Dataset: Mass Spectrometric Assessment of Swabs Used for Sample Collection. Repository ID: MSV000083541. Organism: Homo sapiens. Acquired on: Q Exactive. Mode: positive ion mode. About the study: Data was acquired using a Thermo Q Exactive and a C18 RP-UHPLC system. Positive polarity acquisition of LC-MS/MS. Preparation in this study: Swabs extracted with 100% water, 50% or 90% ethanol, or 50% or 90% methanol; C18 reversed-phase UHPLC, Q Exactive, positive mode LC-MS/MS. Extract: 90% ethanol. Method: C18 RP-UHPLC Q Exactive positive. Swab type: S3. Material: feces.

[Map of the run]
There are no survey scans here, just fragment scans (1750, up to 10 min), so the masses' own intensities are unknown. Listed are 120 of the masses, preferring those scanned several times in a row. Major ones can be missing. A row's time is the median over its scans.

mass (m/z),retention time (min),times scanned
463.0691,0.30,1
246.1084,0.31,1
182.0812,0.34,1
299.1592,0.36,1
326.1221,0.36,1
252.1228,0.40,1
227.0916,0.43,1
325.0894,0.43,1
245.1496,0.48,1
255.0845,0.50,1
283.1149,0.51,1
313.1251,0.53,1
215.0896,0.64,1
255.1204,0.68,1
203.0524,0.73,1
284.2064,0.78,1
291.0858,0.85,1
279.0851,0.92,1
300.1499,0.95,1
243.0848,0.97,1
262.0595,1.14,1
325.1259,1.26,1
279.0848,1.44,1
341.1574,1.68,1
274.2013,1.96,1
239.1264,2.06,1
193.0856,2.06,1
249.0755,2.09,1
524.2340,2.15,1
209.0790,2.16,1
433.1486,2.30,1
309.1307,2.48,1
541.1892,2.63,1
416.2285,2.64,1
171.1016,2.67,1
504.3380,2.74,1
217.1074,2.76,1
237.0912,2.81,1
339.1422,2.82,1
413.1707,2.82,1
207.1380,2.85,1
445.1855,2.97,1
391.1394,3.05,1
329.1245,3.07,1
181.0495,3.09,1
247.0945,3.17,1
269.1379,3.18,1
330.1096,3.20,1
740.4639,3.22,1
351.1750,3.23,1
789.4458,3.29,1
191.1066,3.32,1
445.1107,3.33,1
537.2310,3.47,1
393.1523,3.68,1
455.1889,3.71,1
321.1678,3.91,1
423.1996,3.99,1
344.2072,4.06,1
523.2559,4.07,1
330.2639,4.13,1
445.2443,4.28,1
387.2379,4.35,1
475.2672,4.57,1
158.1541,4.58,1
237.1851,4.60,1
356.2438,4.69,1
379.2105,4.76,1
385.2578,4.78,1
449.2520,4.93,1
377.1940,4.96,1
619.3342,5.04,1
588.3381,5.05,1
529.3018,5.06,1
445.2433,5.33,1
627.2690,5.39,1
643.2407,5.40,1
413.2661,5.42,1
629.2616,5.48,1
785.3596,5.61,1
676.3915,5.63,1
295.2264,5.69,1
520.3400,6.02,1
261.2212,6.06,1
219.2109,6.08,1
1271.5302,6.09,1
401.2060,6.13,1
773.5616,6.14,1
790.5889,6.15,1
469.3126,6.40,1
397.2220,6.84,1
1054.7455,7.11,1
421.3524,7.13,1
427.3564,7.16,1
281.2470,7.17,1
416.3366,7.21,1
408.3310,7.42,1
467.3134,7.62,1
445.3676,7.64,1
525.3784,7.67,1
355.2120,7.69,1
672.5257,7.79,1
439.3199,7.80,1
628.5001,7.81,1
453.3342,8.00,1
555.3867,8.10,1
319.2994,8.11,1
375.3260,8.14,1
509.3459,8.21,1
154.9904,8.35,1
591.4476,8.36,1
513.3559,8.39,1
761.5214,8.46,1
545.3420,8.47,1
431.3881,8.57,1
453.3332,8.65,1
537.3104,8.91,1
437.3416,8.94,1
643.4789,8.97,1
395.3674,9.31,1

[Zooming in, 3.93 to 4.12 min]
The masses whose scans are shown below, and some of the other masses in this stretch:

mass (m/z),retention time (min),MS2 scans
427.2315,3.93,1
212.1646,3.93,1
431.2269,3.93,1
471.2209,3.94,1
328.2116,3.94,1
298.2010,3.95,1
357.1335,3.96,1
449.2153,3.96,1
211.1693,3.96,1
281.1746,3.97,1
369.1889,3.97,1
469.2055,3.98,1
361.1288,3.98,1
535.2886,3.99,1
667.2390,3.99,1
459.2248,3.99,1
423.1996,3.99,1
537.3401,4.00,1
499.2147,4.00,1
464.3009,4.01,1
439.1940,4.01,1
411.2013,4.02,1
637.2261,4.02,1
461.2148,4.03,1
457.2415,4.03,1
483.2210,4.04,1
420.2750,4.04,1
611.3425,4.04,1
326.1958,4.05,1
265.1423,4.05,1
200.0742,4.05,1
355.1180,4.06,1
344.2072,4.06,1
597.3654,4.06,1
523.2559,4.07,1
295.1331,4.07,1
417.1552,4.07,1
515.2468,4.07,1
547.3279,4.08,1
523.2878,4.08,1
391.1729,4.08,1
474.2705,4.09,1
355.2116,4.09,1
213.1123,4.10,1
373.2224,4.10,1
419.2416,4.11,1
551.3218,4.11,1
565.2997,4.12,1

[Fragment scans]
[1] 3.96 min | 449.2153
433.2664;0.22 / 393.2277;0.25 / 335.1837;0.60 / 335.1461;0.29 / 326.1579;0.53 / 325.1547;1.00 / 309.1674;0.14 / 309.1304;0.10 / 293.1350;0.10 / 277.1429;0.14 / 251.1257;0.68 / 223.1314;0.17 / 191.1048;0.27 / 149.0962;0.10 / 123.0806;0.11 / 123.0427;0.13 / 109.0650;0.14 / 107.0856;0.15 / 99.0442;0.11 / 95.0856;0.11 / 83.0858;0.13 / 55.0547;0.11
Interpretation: By mass alone: 149.0962 C10H13O+, 123.0806 C8H11O+, 109.0650 C7H9O+, 107.0856 C8H11+, 99.0442 C5H7O2+, 95.0856 C7H11+, 83.0858 C6H11+, 55.0547 C4H7+.

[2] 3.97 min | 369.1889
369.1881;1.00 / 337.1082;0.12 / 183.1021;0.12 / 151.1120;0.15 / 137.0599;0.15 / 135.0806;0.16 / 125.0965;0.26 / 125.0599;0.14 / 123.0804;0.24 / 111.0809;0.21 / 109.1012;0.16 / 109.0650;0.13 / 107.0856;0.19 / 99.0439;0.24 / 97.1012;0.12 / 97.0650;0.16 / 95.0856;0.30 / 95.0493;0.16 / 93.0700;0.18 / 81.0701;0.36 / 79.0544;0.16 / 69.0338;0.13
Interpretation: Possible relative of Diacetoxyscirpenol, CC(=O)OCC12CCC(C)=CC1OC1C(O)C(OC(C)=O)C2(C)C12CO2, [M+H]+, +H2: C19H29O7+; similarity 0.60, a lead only. By mass alone: 151.1120 C10H15O+, 135.0806 C9H11O+, 125.0599 C7H9O2+, 123.0804 C8H11O+, 111.0809 C7H11O+, 109.1012 C8H13+, 109.0650 C7H9O+, 107.0856 C8H11+, 99.0439 C5H7O2+, 97.1012 C7H13+, 97.0650 C6H9O+, 95.0856 C7H11+, 95.0493 C6H7O+, 93.0700 C7H9+, 81.0701 C6H9+, 79.0544 C6H7+, 69.0338 C4H5O+.

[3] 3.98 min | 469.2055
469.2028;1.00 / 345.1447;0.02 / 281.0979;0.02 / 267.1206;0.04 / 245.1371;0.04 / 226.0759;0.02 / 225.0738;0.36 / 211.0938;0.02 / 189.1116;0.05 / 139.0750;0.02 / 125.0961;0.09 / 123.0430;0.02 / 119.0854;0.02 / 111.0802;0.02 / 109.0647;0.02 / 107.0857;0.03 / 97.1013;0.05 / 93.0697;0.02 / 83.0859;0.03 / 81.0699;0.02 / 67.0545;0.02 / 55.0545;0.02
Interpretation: Likely formula C21H34O10 ([M+Na]+, ion C21H34NaO10+).
Annotated peaks:
  55.0545: C4H7+
  67.0545: C5H7+
  81.0699: C6H9+
  83.0859: C6H11+
  93.0697: C7H9+
  97.1013: C7H13+
  107.0857: C8H11+
  109.0647: C7H9O+
  111.0802: C7H11O+
  119.0854: C9H11+
  139.0750: C8H11O2+
  189.1116: C9H17O4+
  211.0938: C9H16NaO4+
  225.0738: C9H14NaO5+
  245.1371: C10H22NaO5+
  267.1206: C12H20NaO5+
  469.2028: C21H34NaO10+ precursor

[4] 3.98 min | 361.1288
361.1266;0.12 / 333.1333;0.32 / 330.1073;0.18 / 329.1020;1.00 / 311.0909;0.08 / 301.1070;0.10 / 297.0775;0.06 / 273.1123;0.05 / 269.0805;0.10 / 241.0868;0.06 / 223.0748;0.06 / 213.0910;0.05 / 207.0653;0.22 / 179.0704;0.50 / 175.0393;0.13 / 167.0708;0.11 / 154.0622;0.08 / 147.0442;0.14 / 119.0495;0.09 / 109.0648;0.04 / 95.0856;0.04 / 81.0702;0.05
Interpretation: Likely formula C19H20O7 ([M+H]+, ion C19H21O7+).
Annotated peaks:
  81.0702: C6H9+
  95.0856: C7H11+
  109.0648: C7H9O+
  119.0495: C8H7O+
  147.0442: C9H7O2+
  167.0708: C9H11O3+ (C10H10O4 lost)
  175.0393: C10H7O3+ (C9H14O4 lost)
  179.0704: C10H11O3+ (C9H10O4 lost)
  207.0653: C11H11O4+ (C8H10O3 lost)
  213.0910: C14H13O2+ (C5H8O5 lost)
  223.0748: C15H11O2+ (C4H10O5 lost)
  241.0868: C15H13O3+ (C4H8O4 lost)
  269.0805: C16H13O4+ (C3H8O3 lost)
  273.1123: C16H17O4+ (C3H4O3 lost)
  301.1070: C17H17O5+ (C2H4O2 lost)
  311.0909: C18H15O5+
  329.1020: C18H17O6+ (CH4O lost)
  333.1333: C18H21O6+ (CO lost)
  361.1266: C19H21O7+ precursor

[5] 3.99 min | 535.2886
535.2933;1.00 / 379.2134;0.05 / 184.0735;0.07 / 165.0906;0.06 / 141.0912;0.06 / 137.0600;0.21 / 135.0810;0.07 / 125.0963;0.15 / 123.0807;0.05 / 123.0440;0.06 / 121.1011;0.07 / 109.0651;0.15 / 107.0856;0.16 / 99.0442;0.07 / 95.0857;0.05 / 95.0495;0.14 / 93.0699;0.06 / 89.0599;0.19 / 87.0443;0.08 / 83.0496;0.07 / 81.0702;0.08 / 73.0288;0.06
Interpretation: Ranked ion formulas (unconfirmed): C29H43O9+, score 0.45. By mass alone: 141.0912 C8H13O2+, 135.0810 C9H11O+, 123.0807 C8H11O+, 123.0440 C7H7O2+, 109.0651 C7H9O+, 107.0856 C8H11+, 99.0442 C5H7O2+, 95.0857 C7H11+, 95.0495 C6H7O+, 93.0699 C7H9+, 89.0599 C4H9O2+, 87.0443 C4H7O2+, 83.0496 C5H7O+, 81.0702 C6H9+, 73.0288 C3H5O2+. Possible markers: 89.0599 (polyethylene glycol unit).

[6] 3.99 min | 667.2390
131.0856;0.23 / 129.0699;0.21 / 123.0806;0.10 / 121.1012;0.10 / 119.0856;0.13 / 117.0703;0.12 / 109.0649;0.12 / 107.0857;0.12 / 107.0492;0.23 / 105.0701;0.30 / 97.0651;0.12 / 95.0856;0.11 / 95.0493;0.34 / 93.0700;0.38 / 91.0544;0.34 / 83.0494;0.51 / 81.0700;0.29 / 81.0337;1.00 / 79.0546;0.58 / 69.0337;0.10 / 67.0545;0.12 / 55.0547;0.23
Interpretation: Ranked ion formulas (unconfirmed): C35H39O13+, score 0.59; C23H43N2O20+, score 0.13. If right, neutral C35H38O13, [M+H]+. Assuming C35H39O13+: fragment formulas: 131.0856 C10H11+, 129.0699 C10H9+, 123.0806 C8H11O+, 119.0856 C9H11+, 117.0703 C9H9+, 109.0649 C7H9O+, 107.0857 C8H11+, 107.0492 C7H7O+, 105.0701 C8H9+, 97.0651 C6H9O+, 95.0856 C7H11+, 95.0493 C6H7O+, 93.0700 C7H9+, 91.0544 C7H7+, 83.0494 C5H7O+, 81.0700 C6H9+, 81.0337 C5H5O+, 79.0546 C6H7+, 69.0337 C4H5O+, 67.0545 C5H7+, 55.0547 C4H7+.

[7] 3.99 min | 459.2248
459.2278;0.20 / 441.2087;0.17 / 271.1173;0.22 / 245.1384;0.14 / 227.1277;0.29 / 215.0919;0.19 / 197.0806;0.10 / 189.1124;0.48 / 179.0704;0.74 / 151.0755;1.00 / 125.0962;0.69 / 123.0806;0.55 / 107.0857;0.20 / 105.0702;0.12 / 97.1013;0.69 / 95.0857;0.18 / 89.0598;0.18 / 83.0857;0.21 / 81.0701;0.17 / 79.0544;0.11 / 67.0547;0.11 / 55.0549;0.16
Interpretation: Likely formula C22H34O10 ([M+H]+, ion C22H35O10+).
Annotated peaks:
  55.0549: C4H7+
  67.0547: C5H7+
  79.0544: C6H7+
  81.0701: C6H9+
  83.0857: C6H11+
  89.0598: C4H9O2+
  95.0857: C7H11+
  97.1013: C7H13+
  105.0702: C8H9+
  107.0857: C8H11+
  123.0806: C8H11O+
  151.0755: C9H11O2+
  179.0704: C10H11O3+
  189.1124: C9H17O4+
  197.0806: C10H13O4+
  215.0919: C10H15O5+
  227.1277: C12H19O4+
  245.1384: C12H21O5+
  271.1173: C13H19O6+ (C9H16O4 lost)
  459.2278: C22H35O10+ precursor

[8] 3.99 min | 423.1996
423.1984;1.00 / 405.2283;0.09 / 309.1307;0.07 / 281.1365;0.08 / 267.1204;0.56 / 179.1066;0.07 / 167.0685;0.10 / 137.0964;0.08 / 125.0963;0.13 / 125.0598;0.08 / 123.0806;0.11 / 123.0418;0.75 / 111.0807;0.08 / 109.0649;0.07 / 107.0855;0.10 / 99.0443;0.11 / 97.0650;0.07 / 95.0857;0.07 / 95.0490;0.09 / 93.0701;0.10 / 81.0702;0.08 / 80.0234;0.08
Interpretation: Best ion formula, uncertain: C20H32NaO8+. Another ion of the same compound would help confirm this.
Annotated peaks:
  81.0702: C6H9+
  93.0701: C7H9+
  95.0490: C6H7O+
  95.0857: C7H11+
  97.0650: C6H9O+
  99.0443: C5H7O2+
  107.0855: C8H11+
  109.0649: C7H9O+
  111.0807: C7H11O+
  123.0418: C5H8NaO2+
  123.0806: C8H11O+
  125.0598: C7H9O2+
  137.0964: C9H13O+
  167.0685: C7H12NaO3+
  179.1066: C11H15O2+
  267.1204: C12H20NaO5+ (C8H12O3 lost)
  281.1365: C13H22NaO5+ (C7H10O3 lost)
  309.1307: C14H22NaO6+ (C6H10O2 lost)
  423.1984: C20H32NaO8+ precursor

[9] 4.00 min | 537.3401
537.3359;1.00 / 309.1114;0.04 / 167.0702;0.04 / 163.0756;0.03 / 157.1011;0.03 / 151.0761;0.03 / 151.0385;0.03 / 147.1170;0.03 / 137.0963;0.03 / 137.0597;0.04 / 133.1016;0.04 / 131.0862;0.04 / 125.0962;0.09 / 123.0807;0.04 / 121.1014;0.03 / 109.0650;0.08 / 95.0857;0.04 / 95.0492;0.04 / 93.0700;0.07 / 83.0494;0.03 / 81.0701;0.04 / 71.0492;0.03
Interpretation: By mass alone: 157.1011 C12H13+, 151.0761 C9H11O2+, 147.1170 C11H15+, 137.0963 C9H13O+, 133.1016 C10H13+, 131.0862 C10H11+, 123.0807 C8H11O+, 109.0650 C7H9O+, 95.0857 C7H11+, 95.0492 C6H7O+, 93.0700 C7H9+, 83.0494 C5H7O+, 81.0701 C6H9+, 71.0492 C4H7O+.

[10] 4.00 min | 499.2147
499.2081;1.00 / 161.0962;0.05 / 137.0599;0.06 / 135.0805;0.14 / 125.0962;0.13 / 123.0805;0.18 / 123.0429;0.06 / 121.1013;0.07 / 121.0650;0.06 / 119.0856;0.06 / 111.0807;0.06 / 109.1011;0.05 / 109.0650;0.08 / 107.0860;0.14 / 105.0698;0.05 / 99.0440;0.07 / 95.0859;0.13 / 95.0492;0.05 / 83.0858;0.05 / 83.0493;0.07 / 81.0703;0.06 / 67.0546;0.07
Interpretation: By mass alone: 135.0805 C9H11O+, 123.0805 C8H11O+, 121.0650 C8H9O+, 119.0856 C9H11+, 111.0807 C7H11O+, 109.1011 C8H13+, 109.0650 C7H9O+, 107.0860 C8H11+, 105.0698 C8H9+, 99.0440 C5H7O2+, 95.0859 C7H11+, 95.0492 C6H7O+, 83.0858 C6H11+, 83.0493 C5H7O+, 81.0703 C6H9+, 67.0546 C5H7+.

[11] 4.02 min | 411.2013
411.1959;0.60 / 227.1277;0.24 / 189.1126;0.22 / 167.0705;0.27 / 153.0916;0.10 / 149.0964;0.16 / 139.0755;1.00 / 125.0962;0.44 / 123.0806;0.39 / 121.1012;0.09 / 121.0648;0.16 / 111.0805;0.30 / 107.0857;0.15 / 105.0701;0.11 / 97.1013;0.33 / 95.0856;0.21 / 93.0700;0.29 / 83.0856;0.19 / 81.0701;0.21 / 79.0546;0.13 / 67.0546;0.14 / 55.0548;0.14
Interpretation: Elutes with scan 3, and the two masses fit one molecule, C21H34O10, as [M+Na]+ there and [M+H-2H2O]+ here. Going by this scan only: Ranked ion formulas (unconfirmed): C21H31O8+, score 0.89. If right, neutral C21H30O8, [M+H]+. Assuming C21H31O8+: fragments: 227.1277 C12H19O4+, 189.1126 C9H17O4+, 167.0705 C9H11O3+, 153.0916 C9H13O2+, 149.0964 C10H13O+, 139.0755 C8H11O2+, 123.0806 C8H11O+, 121.0648 C8H9O+, 111.0805 C7H11O+, 107.0857 C8H11+, 105.0701 C8H9+, 97.1013 C7H13+, 95.0856 C7H11+, 93.0700 C7H9+, 83.0856 C6H11+, 81.0701 C6H9+, 79.0546 C6H7+, 67.0546 C5H7+, 55.0548 C4H7+.

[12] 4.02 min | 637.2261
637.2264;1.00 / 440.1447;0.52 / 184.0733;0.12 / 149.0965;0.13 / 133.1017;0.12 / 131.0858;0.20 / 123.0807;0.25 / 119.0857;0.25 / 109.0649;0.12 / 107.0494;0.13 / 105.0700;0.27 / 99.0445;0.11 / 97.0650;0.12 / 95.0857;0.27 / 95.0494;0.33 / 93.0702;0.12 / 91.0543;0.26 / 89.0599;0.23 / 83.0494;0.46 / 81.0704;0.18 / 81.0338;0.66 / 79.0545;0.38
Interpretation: Ranked ion formulas (unconfirmed): C38H39O5P2+, score 0.27. By mass alone: 149.0965 C10H13O+, 133.1017 C10H13+, 131.0858 C10H11+, 123.0807 C8H11O+, 119.0857 C9H11+, 109.0649 C7H9O+, 107.0494 C7H7O+, 105.0700 C8H9+, 99.0445 C5H7O2+, 97.0650 C6H9O+, 95.0857 C7H11+, 95.0494 C6H7O+, 93.0702 C7H9+, 91.0543 C7H7+, 89.0599 C4H9O2+, 83.0494 C5H7O+, 81.0704 C6H9+, 81.0338 C5H5O+, 79.0545 C6H7+. Possible markers: 91.0543 (benzyl or tropylium), 89.0599 (polyethylene glycol unit).

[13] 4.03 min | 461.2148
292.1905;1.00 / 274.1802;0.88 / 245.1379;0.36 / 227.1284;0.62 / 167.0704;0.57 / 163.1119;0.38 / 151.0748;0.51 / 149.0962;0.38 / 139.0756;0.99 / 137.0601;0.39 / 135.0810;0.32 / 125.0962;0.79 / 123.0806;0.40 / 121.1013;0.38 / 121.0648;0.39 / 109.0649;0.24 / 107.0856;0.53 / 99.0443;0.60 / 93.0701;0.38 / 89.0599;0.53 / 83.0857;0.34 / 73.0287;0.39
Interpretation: Best ion formula, uncertain: C23H34NaO8+. Another ion of the same compound would help confirm this.
Annotated peaks:
  73.0287: C3H5O2+
  83.0857: C6H11+
  89.0599: C4H9O2+
  93.0701: C7H9+
  99.0443: C5H7O2+
  107.0856: C8H11+
  109.0649: C7H9O+
  121.0648: C8H9O+
  123.0806: C8H11O+
  135.0810: C9H11O+
  137.0601: C8H9O2+
  139.0756: C8H11O2+
  149.0962: C10H13O+
  151.0748: C9H11O2+
  163.1119: C11H15O+
  167.0704: C9H11O3+
  227.1284: C12H19O4+
  245.1379: C12H21O5+

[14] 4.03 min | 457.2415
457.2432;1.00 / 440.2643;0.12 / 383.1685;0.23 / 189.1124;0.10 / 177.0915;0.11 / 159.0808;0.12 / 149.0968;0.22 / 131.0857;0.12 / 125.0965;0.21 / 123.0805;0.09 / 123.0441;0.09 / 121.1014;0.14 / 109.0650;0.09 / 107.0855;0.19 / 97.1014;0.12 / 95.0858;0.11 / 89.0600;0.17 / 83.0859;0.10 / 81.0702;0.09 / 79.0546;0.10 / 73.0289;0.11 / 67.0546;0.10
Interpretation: Best ion formula, uncertain: C23H37O9+.
Annotated peaks:
  67.0546: C5H7+
  73.0289: C3H5O2+
  79.0546: C6H7+
  81.0702: C6H9+
  83.0859: C6H11+
  89.0600: C4H9O2+
  95.0858: C7H11+
  97.1014: C7H13+
  107.0855: C8H11+
  109.0650: C7H9O+
  123.0441: C7H7O2+
  123.0805: C8H11O+
  131.0857: C10H11+
  149.0968: C10H13O+
  159.0808: C11H11O+
  177.0915: C11H13O2+
  189.1124: C9H17O4+
  457.2432: C23H37O9+ precursor

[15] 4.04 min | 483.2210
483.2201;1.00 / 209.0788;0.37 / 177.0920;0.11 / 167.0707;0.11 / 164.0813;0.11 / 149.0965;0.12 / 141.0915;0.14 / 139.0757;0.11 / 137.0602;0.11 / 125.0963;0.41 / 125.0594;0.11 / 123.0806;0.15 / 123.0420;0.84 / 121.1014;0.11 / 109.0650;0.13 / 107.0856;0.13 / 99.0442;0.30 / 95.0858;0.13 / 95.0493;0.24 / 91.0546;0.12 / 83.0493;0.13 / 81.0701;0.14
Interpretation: By mass alone: 167.0707 C9H11O3+, 149.0965 C10H13O+, 141.0915 C8H13O2+, 139.0757 C8H11O2+, 137.0602 C8H9O2+, 123.0806 C8H11O+, 109.0650 C7H9O+, 107.0856 C8H11+, 99.0442 C5H7O2+, 95.0858 C7H11+, 95.0493 C6H7O+, 91.0546 C7H7+, 83.0493 C5H7O+, 81.0701 C6H9+.

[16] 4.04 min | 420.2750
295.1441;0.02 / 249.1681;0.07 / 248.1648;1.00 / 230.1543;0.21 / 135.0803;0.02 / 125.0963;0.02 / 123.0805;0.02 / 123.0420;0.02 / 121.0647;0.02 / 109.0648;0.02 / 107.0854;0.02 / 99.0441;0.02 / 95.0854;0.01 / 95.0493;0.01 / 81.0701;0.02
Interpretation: Ranked ion formulas (unconfirmed): C24H38NO5+, score 0.69. Assuming C24H38NO5+: fragments: 248.1648 C15H22NO2+, 230.1543 C15H20NO+.

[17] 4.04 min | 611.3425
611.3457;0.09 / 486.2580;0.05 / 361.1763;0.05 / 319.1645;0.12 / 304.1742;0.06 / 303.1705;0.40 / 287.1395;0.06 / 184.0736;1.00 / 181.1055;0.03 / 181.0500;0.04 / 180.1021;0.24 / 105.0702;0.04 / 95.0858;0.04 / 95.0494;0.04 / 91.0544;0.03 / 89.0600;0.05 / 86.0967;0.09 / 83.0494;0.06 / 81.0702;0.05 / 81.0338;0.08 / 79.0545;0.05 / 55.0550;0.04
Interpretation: By mass alone: 89.0600 C4H9O2+, 86.0967 C5H12N+, 83.0494 C5H7O+, 81.0702 C6H9+, 81.0338 C5H5O+.

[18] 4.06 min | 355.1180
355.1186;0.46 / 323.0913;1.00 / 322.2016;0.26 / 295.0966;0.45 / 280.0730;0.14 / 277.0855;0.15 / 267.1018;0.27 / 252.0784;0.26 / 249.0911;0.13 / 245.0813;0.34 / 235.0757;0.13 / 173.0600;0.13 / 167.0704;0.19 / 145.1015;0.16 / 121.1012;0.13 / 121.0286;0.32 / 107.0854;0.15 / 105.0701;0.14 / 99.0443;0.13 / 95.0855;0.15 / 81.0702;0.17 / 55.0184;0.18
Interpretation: Likely formula C20H18O6 ([M+H]+, ion C20H19O6+).
Annotated peaks:
  55.0184: C3H3O+
  81.0702: C6H9+
  95.0855: C7H11+
  99.0443: C5H7O2+
  105.0701: C8H9+
  107.0854: C8H11+
  121.0286: C7H5O2+
  145.1015: C11H13+
  167.0704: C9H11O3+ (C11H8O3 lost)
  173.0600: C11H9O2+ (C9H10O4 lost)
  235.0757: C16H11O2+ (C4H8O4 lost)
  245.0813: C14H13O4+ (C6H6O2 lost)
  249.0911: C17H13O2+ (C3H6O4 lost)
  252.0784: C16H12O3+•
  267.1018: C17H15O3+ (C3H4O3 lost)
  277.0855: C18H13O3+ (C2H6O3 lost)
  280.0730: C17H12O4+•
  295.0966: C18H15O4+ (C2H4O2 lost)
  323.0913: C19H15O5+ (CH4O lost)
  355.1186: C20H19O6+ precursor

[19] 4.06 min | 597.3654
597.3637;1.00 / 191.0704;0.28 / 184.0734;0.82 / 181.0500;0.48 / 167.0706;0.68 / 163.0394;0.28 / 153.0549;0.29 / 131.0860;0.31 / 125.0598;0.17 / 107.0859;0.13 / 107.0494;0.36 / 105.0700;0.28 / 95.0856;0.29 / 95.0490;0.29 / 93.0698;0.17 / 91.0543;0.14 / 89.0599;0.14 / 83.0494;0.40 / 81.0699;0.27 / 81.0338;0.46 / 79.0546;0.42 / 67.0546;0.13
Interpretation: By mass alone: 167.0706 C9H11O3+, 153.0549 C8H9O3+, 131.0860 C10H11+, 125.0598 C7H9O2+, 107.0859 C8H11+, 107.0494 C7H7O+, 105.0700 C8H9+, 95.0856 C7H11+, 95.0490 C6H7O+, 93.0698 C7H9+, 91.0543 C7H7+, 89.0599 C4H9O2+, 83.0494 C5H7O+, 81.0699 C6H9+, 81.0338 C5H5O+, 79.0546 C6H7+, 67.0546 C5H7+. Possible markers: 91.0543 (benzyl or tropylium), 89.0599 (polyethylene glycol unit).

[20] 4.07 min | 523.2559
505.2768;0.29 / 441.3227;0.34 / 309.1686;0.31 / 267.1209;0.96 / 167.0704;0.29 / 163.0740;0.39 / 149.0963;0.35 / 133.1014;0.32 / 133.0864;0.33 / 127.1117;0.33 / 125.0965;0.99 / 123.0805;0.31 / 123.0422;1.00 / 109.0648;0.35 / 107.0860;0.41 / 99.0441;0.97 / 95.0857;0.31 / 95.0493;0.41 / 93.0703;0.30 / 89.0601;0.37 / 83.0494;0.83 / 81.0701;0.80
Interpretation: By mass alone: 149.0963 C10H13O+, 133.1014 C10H13+, 133.0864 C6H13O3+, 127.1117 C8H15O+, 123.0805 C8H11O+, 109.0648 C7H9O+, 107.0860 C8H11+, 99.0441 C5H7O2+, 95.0857 C7H11+, 95.0493 C6H7O+, 93.0703 C7H9+, 89.0601 C4H9O2+, 83.0494 C5H7O+, 81.0701 C6H9+. Possible markers: 133.0864 (polyethylene glycol unit), 89.0601 (polyethylene glycol unit).

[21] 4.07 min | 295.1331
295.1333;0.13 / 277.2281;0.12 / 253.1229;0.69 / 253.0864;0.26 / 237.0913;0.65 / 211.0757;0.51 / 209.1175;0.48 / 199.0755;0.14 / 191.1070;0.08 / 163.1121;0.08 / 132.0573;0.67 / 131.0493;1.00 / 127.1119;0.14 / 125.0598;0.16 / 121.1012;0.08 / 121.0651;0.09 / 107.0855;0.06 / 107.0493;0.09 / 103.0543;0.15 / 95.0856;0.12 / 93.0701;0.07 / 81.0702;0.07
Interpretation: Likely formula C19H18O3 ([M+H]+, ion C19H19O3+).
Annotated peaks:
  81.0702: C6H9+
  93.0701: C7H9+
  95.0856: C7H11+
  103.0543: C8H7+ (C11H12O3 lost)
  107.0493: C7H7O+ (C12H12O2 lost)
  107.0855: C8H11+ (C11H8O3 lost)
  121.0651: C8H9O+ (C11H10O2 lost)
  125.0598: C7H9O2+ (C12H10O lost)
  131.0493: C9H7O+ (C10H12O2 lost)
  132.0573: C9H8O+•
  163.1121: C11H15O+ (C8H4O2 lost)
  191.1070: C12H15O2+ (C7H4O lost)
  199.0755: C13H11O2+ (C6H8O lost)
  211.0757: C14H11O2+ (C5H8O lost)
  237.0913: C16H13O2+ (C3H6O lost)
  253.0864: C16H13O3+ (C3H6 lost)
  253.1229: C17H17O2+ (C2H2O lost)
  295.1333: C19H19O3+ precursor

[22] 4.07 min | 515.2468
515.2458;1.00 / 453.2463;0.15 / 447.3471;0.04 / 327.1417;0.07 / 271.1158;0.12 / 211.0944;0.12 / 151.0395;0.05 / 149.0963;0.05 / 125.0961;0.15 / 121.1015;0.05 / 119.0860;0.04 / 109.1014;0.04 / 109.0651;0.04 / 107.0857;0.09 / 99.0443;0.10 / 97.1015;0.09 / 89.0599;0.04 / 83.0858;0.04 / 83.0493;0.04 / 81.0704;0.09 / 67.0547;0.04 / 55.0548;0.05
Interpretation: By mass alone: 149.0963 C10H13O+, 119.0860 C9H11+, 109.1014 C8H13+, 109.0651 C7H9O+, 107.0857 C8H11+, 99.0443 C5H7O2+, 97.1015 C7H13+, 89.0599 C4H9O2+, 83.0858 C6H11+, 83.0493 C5H7O+, 81.0704 C6H9+, 67.0547 C5H7+, 55.0548 C4H7+. Possible markers: 89.0599 (polyethylene glycol unit).

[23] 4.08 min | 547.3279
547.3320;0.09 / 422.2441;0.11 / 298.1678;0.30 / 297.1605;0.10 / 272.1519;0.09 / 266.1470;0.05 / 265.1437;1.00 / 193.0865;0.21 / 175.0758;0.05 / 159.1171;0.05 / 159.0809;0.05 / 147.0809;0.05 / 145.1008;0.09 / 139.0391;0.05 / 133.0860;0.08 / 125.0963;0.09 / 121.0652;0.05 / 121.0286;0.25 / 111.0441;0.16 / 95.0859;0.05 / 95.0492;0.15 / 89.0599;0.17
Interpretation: Ranked ion formulas (unconfirmed): C32H43N4O4+, score 0.15. By mass alone: 145.1008 C11H13+, 133.0860 C6H13O3+, 111.0441 C6H7O2+, 95.0492 C6H7O+, 89.0599 C4H9O2+. Possible markers: 89.0599 (polyethylene glycol unit).

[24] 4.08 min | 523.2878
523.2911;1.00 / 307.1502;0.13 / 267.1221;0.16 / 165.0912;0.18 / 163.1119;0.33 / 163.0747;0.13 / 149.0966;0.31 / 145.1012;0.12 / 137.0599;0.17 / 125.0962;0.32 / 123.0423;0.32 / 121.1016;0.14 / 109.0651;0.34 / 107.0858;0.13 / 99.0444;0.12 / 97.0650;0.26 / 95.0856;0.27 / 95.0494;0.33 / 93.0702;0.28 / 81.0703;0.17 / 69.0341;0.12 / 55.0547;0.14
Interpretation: Best ion formula, uncertain: C28H43O9+. This spectrum alone may not be enough to confirm it.
Annotated peaks:
  55.0547: C4H7+
  69.0341: C4H5O+
  81.0703: C6H9+
  93.0702: C7H9+
  95.0494: C6H7O+
  95.0856: C7H11+
  97.0650: C6H9O+
  99.0444: C5H7O2+
  107.0858: C8H11+
  109.0651: C7H9O+
  137.0599: C8H9O2+
  145.1012: C11H13+
  149.0966: C10H13O+
  163.0747: C10H11O2+
  163.1119: C11H15O+
  165.0912: C10H13O2+
  267.1221: C14H19O5+
  523.2911: C28H43O9+ precursor

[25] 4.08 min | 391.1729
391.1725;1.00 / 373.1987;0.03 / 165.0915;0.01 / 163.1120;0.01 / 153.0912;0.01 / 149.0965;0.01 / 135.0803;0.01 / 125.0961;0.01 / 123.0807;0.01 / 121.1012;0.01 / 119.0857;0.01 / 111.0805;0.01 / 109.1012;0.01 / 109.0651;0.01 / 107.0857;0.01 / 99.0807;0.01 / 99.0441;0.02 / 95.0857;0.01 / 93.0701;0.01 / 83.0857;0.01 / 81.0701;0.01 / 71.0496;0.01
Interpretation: Best ion formula, uncertain: C19H28NaO7+. A better scan would help confirm this.
Annotated peaks:
  71.0496: C4H7O+
  81.0701: C6H9+
  83.0857: C6H11+
  93.0701: C7H9+
  95.0857: C7H11+
  99.0441: C5H7O2+
  99.0807: C6H11O+
  107.0857: C8H11+
  109.0651: C7H9O+
  109.1012: C8H13+
  111.0805: C7H11O+
  119.0857: C9H11+
  123.0807: C8H11O+
  135.0803: C9H11O+
  149.0965: C10H13O+
  153.0912: C9H13O2+
  163.1120: C11H15O+
  165.0915: C10H13O2+
  391.1725: C19H28NaO7+ precursor

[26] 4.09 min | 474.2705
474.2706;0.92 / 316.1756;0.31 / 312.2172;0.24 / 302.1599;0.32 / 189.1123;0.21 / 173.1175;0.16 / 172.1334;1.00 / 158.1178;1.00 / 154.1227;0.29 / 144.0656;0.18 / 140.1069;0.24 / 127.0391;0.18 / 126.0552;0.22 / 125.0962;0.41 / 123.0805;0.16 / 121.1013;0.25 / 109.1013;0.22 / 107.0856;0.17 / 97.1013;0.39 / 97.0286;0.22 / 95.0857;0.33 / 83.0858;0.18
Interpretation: Ranked ion formulas (unconfirmed): C23H40NO9+, score 0.39. Mass differences fit C6H10O5 to 312.2172. By mass alone: 173.1175 C9H17O3+, 172.1334 C9H18NO2+, 158.1178 C8H16NO2+, 154.1227 C9H16NO+, 144.0656 C6H10NO3+, 140.1069 C8H14NO+, 127.0391 C6H7O3+, 126.0552 C6H8NO2+, 123.0805 C8H11O+, 109.1013 C8H13+, 107.0856 C8H11+, 97.1013 C7H13+, 97.0286 C5H5O2+, 95.0857 C7H11+, 83.0858 C6H11+.

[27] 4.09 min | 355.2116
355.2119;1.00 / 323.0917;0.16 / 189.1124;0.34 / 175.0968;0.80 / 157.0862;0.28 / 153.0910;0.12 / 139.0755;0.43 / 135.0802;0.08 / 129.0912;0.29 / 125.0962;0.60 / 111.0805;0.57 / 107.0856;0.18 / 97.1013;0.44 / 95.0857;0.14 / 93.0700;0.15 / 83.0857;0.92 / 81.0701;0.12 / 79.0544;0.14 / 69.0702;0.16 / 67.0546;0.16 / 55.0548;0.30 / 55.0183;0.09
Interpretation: Best ion formula, uncertain: C19H31O6+.
Annotated peaks:
  55.0183: C3H3O+
  55.0548: C4H7+
  67.0546: C5H7+
  69.0702: C5H9+
  79.0544: C6H7+
  81.0701: C6H9+
  83.0857: C6H11+
  93.0700: C7H9+
  95.0857: C7H11+
  97.1013: C7H13+
  107.0856: C8H11+
  111.0805: C7H11O+
  129.0912: C7H13O2+
  135.0802: C9H11O+
  139.0755: C8H11O2+
  153.0910: C9H13O2+
  157.0862: C8H13O3+ (C11H18O3 lost)
  175.0968: C8H15O4+ (C11H16O2 lost)
  189.1124: C9H17O4+ (C10H14O2 lost)
  355.2119: C19H31O6+ precursor

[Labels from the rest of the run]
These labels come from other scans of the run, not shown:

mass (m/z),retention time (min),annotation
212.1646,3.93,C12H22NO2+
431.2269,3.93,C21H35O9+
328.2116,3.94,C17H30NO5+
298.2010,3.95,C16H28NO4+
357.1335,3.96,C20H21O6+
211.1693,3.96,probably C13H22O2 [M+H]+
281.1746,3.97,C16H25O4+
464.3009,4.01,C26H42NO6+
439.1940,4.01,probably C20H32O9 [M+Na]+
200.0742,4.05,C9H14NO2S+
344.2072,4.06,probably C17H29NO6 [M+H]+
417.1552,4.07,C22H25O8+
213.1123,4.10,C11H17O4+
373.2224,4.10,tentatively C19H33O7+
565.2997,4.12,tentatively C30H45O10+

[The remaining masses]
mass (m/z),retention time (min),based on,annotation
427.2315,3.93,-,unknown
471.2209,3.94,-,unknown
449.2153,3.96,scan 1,unknown
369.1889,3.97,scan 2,unknown
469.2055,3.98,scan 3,probably C21H34O10 [M+Na]+
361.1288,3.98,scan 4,probably C19H20O7 [M+H]+
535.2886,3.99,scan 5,unknown
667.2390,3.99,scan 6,unknown
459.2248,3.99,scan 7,probably C22H34O10 [M+H]+
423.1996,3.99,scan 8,tentatively C20H32NaO8+
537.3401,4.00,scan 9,unknown
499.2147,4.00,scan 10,unknown
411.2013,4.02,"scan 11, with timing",probably [M+H-2H2O]+ of the molecule that gives 469.2055 (C21H34O10)
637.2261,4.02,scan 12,unknown
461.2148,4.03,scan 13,tentatively C23H34NaO8+
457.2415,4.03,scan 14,tentatively C23H37O9+
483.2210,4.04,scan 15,unknown
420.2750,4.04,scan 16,unknown
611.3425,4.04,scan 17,unknown
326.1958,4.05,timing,probably [M+H-H2O]+ of the molecule that gives 344.2072 (C17H29NO6)
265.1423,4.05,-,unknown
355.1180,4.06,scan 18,probably C20H18O6 [M+H]+
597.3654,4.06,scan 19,unknown
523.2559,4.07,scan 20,unknown
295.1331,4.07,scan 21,probably C19H18O3 [M+H]+
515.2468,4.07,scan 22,unknown
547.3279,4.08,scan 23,unknown
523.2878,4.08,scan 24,tentatively C28H43O9+
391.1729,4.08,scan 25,tentatively C19H28NaO7+
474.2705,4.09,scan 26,unknown
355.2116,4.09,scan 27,tentatively C19H31O6+
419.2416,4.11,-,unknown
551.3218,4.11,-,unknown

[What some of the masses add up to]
- At 3.98 min, 2 masses probably come from one molecule, C21H34O10: 469.2055 [M+Na]+ and 411.2013 [M+H-2H2O]+.
- At 4.06 min, 2 masses probably come from one molecule, C17H29NO6: 344.2072 [M+H]+ and 326.1958 [M+H-H2O]+.